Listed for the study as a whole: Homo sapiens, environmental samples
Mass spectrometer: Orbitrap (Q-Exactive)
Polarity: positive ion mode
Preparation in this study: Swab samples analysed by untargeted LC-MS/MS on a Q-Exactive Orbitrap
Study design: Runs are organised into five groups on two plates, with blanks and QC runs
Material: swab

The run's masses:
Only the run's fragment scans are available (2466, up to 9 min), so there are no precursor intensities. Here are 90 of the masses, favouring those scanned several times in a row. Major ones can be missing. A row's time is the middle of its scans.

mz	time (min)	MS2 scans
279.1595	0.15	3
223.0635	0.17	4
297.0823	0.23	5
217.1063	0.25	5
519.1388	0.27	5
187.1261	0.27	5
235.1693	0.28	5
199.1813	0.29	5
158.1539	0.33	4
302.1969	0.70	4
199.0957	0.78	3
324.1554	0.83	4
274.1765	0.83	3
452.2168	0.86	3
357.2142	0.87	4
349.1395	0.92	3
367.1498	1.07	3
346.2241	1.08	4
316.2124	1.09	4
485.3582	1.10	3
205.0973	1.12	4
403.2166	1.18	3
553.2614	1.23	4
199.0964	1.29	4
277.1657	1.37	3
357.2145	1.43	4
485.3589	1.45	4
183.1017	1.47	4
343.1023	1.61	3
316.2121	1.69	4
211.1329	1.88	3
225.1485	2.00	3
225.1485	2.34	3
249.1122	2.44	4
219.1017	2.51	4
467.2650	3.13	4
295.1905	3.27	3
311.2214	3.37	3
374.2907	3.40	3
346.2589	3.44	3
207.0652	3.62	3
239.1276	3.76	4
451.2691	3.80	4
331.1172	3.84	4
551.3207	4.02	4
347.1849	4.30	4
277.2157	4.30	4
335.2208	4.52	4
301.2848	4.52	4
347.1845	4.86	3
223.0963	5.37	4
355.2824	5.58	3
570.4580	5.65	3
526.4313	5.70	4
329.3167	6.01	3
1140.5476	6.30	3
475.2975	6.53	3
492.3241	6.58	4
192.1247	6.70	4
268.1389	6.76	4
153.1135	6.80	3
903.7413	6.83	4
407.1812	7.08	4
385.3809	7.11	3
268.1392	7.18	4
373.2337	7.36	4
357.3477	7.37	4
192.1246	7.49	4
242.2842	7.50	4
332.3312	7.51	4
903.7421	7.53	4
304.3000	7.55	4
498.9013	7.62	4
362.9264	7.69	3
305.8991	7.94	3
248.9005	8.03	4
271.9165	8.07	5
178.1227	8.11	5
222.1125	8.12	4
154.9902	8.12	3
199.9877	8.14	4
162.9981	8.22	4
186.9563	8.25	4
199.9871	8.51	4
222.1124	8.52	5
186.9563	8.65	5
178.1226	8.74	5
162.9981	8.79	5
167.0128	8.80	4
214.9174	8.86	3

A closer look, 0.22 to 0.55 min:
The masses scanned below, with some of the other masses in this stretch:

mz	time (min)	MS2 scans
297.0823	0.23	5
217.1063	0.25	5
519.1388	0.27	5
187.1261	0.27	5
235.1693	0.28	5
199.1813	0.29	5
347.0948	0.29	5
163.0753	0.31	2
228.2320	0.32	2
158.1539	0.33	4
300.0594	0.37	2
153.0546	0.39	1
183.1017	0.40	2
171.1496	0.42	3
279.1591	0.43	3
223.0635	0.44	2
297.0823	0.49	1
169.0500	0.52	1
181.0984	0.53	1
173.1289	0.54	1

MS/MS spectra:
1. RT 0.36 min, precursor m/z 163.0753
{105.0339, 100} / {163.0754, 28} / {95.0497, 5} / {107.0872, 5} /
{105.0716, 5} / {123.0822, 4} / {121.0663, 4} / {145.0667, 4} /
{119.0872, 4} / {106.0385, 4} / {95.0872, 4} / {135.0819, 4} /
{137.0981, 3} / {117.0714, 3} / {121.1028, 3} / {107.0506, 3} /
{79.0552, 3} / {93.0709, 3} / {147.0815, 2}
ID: Ion formula C10H11O2+; adduct and structure open. This scan alone may not settle the call.
Assigned peaks:
- 95.0497: C6H7O+ (C4H4O lost)
- 105.0339: C7H5O+ (C3H6O lost)
- 163.0754: C10H11O2+ (precursor)
Chance of each structure for C10H10O2 [M+H]+:
- 0.24 Benzoylacetone, CC(=O)CC(=O)c1ccccc1
- 0.06 Allyl benzoate, C=CCOC(=O)c1ccccc1
- 0.70 not listed

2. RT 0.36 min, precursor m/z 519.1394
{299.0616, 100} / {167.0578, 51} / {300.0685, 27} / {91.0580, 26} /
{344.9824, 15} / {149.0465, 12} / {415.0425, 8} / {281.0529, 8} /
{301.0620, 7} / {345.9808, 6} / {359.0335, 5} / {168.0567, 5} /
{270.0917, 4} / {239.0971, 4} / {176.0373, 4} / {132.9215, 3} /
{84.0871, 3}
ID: Likely siloxane background ion.

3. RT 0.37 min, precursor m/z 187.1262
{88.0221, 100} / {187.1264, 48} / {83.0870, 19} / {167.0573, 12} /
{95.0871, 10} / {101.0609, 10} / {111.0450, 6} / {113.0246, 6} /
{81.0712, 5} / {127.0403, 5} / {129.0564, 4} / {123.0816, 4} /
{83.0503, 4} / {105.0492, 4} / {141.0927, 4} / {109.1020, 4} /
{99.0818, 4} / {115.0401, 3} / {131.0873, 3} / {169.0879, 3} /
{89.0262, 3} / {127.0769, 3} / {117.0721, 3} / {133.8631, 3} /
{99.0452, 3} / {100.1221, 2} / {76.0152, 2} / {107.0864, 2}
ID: Likely formula C9H18N2S ([M+H]+, ion C9H19N2S+). This scan alone may not settle the call.
Assigned peaks:
- 88.0221: C3H6NS+ (C6H13N lost)
- 187.1264: C9H19N2S+ (precursor)
Chance of each structure for C9H18N2S [M+H]+:
- 0.21 3-cyclohexyl-1,1-dimethylthiourea, CN(C)C(=S)NC1CCCCC1
- 0.03 3-butyl-2,3,6,7-tetrahydro-1,4-thiazepin-5-amine, CCCCC1CSCCC(N)=N1
- 0.76 not listed

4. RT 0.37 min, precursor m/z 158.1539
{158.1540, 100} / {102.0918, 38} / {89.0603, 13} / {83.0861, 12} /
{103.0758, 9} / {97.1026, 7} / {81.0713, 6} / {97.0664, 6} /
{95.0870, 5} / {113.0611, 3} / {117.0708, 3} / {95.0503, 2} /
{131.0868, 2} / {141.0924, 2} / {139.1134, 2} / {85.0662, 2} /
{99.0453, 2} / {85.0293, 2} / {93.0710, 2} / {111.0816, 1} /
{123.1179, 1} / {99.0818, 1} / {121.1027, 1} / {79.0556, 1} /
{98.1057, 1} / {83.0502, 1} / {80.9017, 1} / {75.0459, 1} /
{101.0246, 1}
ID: Likely formula C9H19NO ([M+H]+, ion C9H20NO+).
Assigned peaks:
- 83.0861: C6H11+ (C3H9NO lost)
- 102.0918: C5H12NO+ (C4H8 lost)
- 158.1540: C9H20NO+ (precursor)

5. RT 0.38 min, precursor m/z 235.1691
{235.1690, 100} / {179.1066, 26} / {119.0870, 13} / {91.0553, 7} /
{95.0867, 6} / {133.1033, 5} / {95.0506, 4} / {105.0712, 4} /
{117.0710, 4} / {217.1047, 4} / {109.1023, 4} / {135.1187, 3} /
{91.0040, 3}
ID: Ion formula C15H23O2+; adduct and structure open. This scan alone may not settle the call.

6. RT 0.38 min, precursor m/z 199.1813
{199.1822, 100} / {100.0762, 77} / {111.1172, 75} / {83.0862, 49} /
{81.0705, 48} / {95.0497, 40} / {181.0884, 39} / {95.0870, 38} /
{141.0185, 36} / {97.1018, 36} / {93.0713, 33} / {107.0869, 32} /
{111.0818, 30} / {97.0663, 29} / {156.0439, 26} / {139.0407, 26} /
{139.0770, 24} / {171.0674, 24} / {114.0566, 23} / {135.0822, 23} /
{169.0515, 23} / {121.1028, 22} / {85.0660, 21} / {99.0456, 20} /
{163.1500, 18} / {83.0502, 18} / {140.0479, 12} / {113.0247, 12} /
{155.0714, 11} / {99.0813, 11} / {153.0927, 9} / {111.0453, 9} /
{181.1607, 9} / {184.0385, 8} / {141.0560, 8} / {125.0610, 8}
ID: Small ions: 111.1172 C8H15+, 100.0762 C5H10NO+, 97.1018 C7H13+, 83.0862 C6H11+, 81.0705 C6H9+. Tentative formulas, best first: C11H23N2O+, score 0.11.

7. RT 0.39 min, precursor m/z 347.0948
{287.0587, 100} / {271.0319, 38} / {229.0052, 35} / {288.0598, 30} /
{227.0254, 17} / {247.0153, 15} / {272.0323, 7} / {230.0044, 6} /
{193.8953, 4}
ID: Tentative formulas, best first: C18H17ClFN2O2+, score 0.13.

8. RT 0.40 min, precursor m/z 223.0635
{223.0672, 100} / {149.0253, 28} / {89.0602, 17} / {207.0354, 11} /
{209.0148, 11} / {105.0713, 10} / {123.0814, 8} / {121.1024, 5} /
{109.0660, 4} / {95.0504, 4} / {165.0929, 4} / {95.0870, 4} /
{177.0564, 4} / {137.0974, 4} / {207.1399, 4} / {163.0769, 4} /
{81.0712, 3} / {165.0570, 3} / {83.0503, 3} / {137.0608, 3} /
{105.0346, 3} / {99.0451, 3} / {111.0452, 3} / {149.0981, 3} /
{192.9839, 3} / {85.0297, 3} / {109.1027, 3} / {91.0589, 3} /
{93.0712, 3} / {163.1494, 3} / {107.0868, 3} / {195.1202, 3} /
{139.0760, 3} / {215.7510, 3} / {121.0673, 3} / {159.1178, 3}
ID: Likely inorganic or metal-containing ion. This scan alone may not settle the call.

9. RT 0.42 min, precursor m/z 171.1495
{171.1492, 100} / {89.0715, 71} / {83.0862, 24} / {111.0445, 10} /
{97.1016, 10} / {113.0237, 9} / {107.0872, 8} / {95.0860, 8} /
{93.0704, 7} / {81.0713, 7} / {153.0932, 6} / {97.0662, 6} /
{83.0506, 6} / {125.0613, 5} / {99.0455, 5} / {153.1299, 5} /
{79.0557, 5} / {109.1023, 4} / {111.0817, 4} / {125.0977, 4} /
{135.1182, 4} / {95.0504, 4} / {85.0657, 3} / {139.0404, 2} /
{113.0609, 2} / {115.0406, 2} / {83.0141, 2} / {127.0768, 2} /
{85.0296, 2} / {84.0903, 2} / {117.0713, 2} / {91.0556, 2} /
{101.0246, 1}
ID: Likely formula C9H18N2O ([M+H]+, ion C9H19N2O+).
Assigned peaks:
- 83.0862: C6H11+ (C3H8N2O lost)
- 85.0657: C5H9O+ (C4H10N2 lost)
- 89.0715: C3H9N2O+ (C6H10 lost)
- 93.0704: C7H9+
- 95.0860: C7H11+ (C2H8N2O lost)
- 97.1016: C7H13+ (C2H6N2O lost)
- 171.1492: C9H19N2O+ (precursor)
Chance of each structure for C9H18N2O [M+H]+:
- 0.24 3-Cyclohexyl-1,1-dimethylurea, CN(C)C(=O)NC1CCCCC1
- 0.05 1-Cyclohexyl-3-ethylurea, CCNC(=O)NC1CCCCC1
- 0.71 not listed

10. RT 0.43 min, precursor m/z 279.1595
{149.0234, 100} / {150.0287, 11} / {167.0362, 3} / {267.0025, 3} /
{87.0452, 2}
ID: [M+H]+ of C16H22O4; a weak lead is Dibutyl phthalate, CCCCOC(=O)c1ccccc1C(=O)OCCCC or something close to it. Likely class: Benzene and substituted derivatives. This scan alone may not settle the call.
Assigned peaks:
- 149.0234: C8H5O3+ (C8H18O lost)

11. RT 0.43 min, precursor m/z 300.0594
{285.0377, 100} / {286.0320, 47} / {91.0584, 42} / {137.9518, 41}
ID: Likely siloxane background ion. This scan alone may not settle the call.

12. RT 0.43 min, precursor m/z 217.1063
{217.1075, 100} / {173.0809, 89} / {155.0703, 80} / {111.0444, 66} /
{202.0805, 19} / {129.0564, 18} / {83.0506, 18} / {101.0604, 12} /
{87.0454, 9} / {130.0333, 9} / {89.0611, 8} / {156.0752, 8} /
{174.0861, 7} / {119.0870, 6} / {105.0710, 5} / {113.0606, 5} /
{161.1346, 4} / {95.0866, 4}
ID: Tentatively Lactone G (AA-DEG), O=C1CCCCC(=O)OCCOCCO1 (C10H16O5, [M+H]+). This scan alone may not settle the call.
Assigned peaks:
- 95.0866: C7H11+ (C3H6O5 lost)
- 101.0604: C5H9O2+ (C5H8O3 lost)
- 111.0444: C6H7O2+ (C4H10O3 lost)
- 113.0606: C6H9O2+ (C4H8O3 lost)
- 155.0703: C8H11O3+ (C2H6O2 lost)
- 173.0809: C8H13O4+ (C2H4O lost)
- 217.1075: C10H17O5+ (precursor)
Chance of each structure for C10H16O5 [M+H]+:
- 0.67 Lactone G (AA-DEG), O=C1CCCCC(=O)OCCOCCO1
- 0.33 not listed

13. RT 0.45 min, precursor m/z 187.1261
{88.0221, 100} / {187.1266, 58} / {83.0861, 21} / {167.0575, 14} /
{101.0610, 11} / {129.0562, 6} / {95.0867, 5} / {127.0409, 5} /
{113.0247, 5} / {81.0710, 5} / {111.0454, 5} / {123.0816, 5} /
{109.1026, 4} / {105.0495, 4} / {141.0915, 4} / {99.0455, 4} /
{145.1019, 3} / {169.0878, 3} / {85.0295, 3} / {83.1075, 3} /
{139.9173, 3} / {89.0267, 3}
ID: [M+H]+ of C9H18N2S, probably 3-cyclohexyl-1,1-dimethylthiourea, CN(C)C(=S)NC1CCCCC1. This scan alone may not settle the call.
Assigned peaks:
- 83.0861: C6H11+ (piece *C1CCCCC1)
- 88.0221: C3H6NS+ (C6H13N lost)
- 187.1266: C9H19N2S+ (precursor)
Chance of each structure for C9H18N2S [M+H]+:
- 0.71 3-cyclohexyl-1,1-dimethylthiourea, CN(C)C(=S)NC1CCCCC1
- 0.29 not listed

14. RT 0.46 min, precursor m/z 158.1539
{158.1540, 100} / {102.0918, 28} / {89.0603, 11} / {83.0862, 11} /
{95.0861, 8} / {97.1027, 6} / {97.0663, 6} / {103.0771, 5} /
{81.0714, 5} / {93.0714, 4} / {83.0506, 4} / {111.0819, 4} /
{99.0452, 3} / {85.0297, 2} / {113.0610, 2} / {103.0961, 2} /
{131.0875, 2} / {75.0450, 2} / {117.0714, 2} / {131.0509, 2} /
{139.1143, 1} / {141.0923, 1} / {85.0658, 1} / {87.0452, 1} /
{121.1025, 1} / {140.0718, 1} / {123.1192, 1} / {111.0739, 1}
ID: Likely formula C9H19NO ([M+H]+, ion C9H20NO+).

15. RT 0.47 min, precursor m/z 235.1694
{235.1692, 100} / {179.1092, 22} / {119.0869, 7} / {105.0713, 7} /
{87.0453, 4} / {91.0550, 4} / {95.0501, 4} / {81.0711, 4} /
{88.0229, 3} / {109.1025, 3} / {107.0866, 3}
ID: Ion formula C15H23O2+; adduct and structure open. This scan alone may not settle the call.

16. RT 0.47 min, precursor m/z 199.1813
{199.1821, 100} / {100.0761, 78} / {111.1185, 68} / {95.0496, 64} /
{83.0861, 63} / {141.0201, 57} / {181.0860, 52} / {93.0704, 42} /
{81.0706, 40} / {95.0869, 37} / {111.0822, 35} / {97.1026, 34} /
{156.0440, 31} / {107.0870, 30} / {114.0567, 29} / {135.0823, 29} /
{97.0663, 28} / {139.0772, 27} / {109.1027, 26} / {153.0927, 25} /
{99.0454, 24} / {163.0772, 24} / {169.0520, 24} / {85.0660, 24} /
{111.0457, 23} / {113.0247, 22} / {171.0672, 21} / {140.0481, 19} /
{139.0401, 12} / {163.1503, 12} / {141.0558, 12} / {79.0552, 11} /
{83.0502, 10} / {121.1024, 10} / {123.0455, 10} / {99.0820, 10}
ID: Best ion formula, uncertain: C11H23N2O+. This ion alone may not settle the call. Much of the strong signal is not assigned to this ion.

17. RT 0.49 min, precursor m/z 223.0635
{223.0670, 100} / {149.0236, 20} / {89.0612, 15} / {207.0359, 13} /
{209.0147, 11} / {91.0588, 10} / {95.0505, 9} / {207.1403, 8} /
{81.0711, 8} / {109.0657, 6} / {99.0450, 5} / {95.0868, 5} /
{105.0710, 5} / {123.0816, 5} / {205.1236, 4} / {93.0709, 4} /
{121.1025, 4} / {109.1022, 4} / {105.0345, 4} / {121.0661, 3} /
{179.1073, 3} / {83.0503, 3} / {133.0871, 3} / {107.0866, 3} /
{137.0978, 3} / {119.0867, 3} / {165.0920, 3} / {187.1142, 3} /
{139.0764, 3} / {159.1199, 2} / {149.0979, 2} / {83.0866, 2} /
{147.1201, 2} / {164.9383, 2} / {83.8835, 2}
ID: Likely inorganic or metal-containing ion. This scan alone may not settle the call.

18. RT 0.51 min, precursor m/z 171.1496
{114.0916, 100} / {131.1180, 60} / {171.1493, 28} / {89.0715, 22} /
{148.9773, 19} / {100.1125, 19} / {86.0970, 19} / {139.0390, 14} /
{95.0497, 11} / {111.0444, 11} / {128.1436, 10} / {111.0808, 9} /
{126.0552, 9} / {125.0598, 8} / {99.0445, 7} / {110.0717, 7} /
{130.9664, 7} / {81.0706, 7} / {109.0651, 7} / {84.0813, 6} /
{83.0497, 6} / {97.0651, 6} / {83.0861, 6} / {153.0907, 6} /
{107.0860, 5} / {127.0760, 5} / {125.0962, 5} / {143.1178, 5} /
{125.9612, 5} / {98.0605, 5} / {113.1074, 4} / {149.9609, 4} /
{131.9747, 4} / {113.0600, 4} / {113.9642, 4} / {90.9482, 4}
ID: Likely formula C9H18N2O ([M+H]+, ion C9H19N2O+).
Assigned peaks:
- 81.0706: C6H9+ (C3H10N2O lost)
- 83.0497: C5H7O+ (C4H12N2 lost)
- 83.0861: C6H11+ (C3H8N2O lost)
- 84.0813: C5H10N+ (C4H9NO lost)
- 86.0970: C5H12N+ (C4H7NO lost)
- 89.0715: C3H9N2O+ (C6H10 lost)
- 97.0651: C6H9O+ (C3H10N2 lost)
- 98.0605: C5H8NO+ (C4H11N lost)
- 100.1125: C6H14N+ (C3H5NO lost)
- 107.0860: C8H11+
- 111.0808: C7H11O+ (C2H8N2 lost)
- 113.1074: C6H13N2+ (C3H6O lost)
- 114.0916: C6H12NO+ (C3H7N lost)
- 128.1436: C8H18N+ (HNCO lost)
- 131.1180: C6H15N2O+ (C3H4 lost)
- 143.1178: C7H15N2O+ (C2H4 lost)
- 171.1493: C9H19N2O+ (precursor)

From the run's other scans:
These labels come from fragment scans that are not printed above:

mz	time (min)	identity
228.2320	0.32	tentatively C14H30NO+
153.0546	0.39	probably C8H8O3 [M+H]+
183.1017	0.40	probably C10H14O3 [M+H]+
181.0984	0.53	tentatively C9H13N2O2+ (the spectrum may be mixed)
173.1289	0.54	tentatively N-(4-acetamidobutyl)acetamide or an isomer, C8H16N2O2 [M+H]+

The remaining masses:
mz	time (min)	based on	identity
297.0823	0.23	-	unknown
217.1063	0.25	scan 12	tentatively Lactone G (AA-DEG), C10H16O5 [M+H]+, usually a lab contaminant
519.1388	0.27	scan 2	probably a siloxane background ion
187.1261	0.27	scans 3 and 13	likely 3-cyclohexyl-1,1-dimethylthiourea, C9H18N2S [M+H]+
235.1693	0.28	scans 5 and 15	probably C15H23O2+
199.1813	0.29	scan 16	tentatively C11H23N2O+ (the spectrum may be mixed)
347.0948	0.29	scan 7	unknown
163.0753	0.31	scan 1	probably C10H11O2+
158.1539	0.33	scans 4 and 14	probably C9H19NO [M+H]+
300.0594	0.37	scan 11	probably a siloxane background ion
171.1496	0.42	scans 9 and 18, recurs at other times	probably C9H18N2O [M+H]+ (perhaps background, or a peak's tail)
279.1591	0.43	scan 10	tentatively Dibutyl phthalate or an isomer, C16H22O4 [M+H]+, usually a lab contaminant
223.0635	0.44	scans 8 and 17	probably an inorganic or metal-containing ion
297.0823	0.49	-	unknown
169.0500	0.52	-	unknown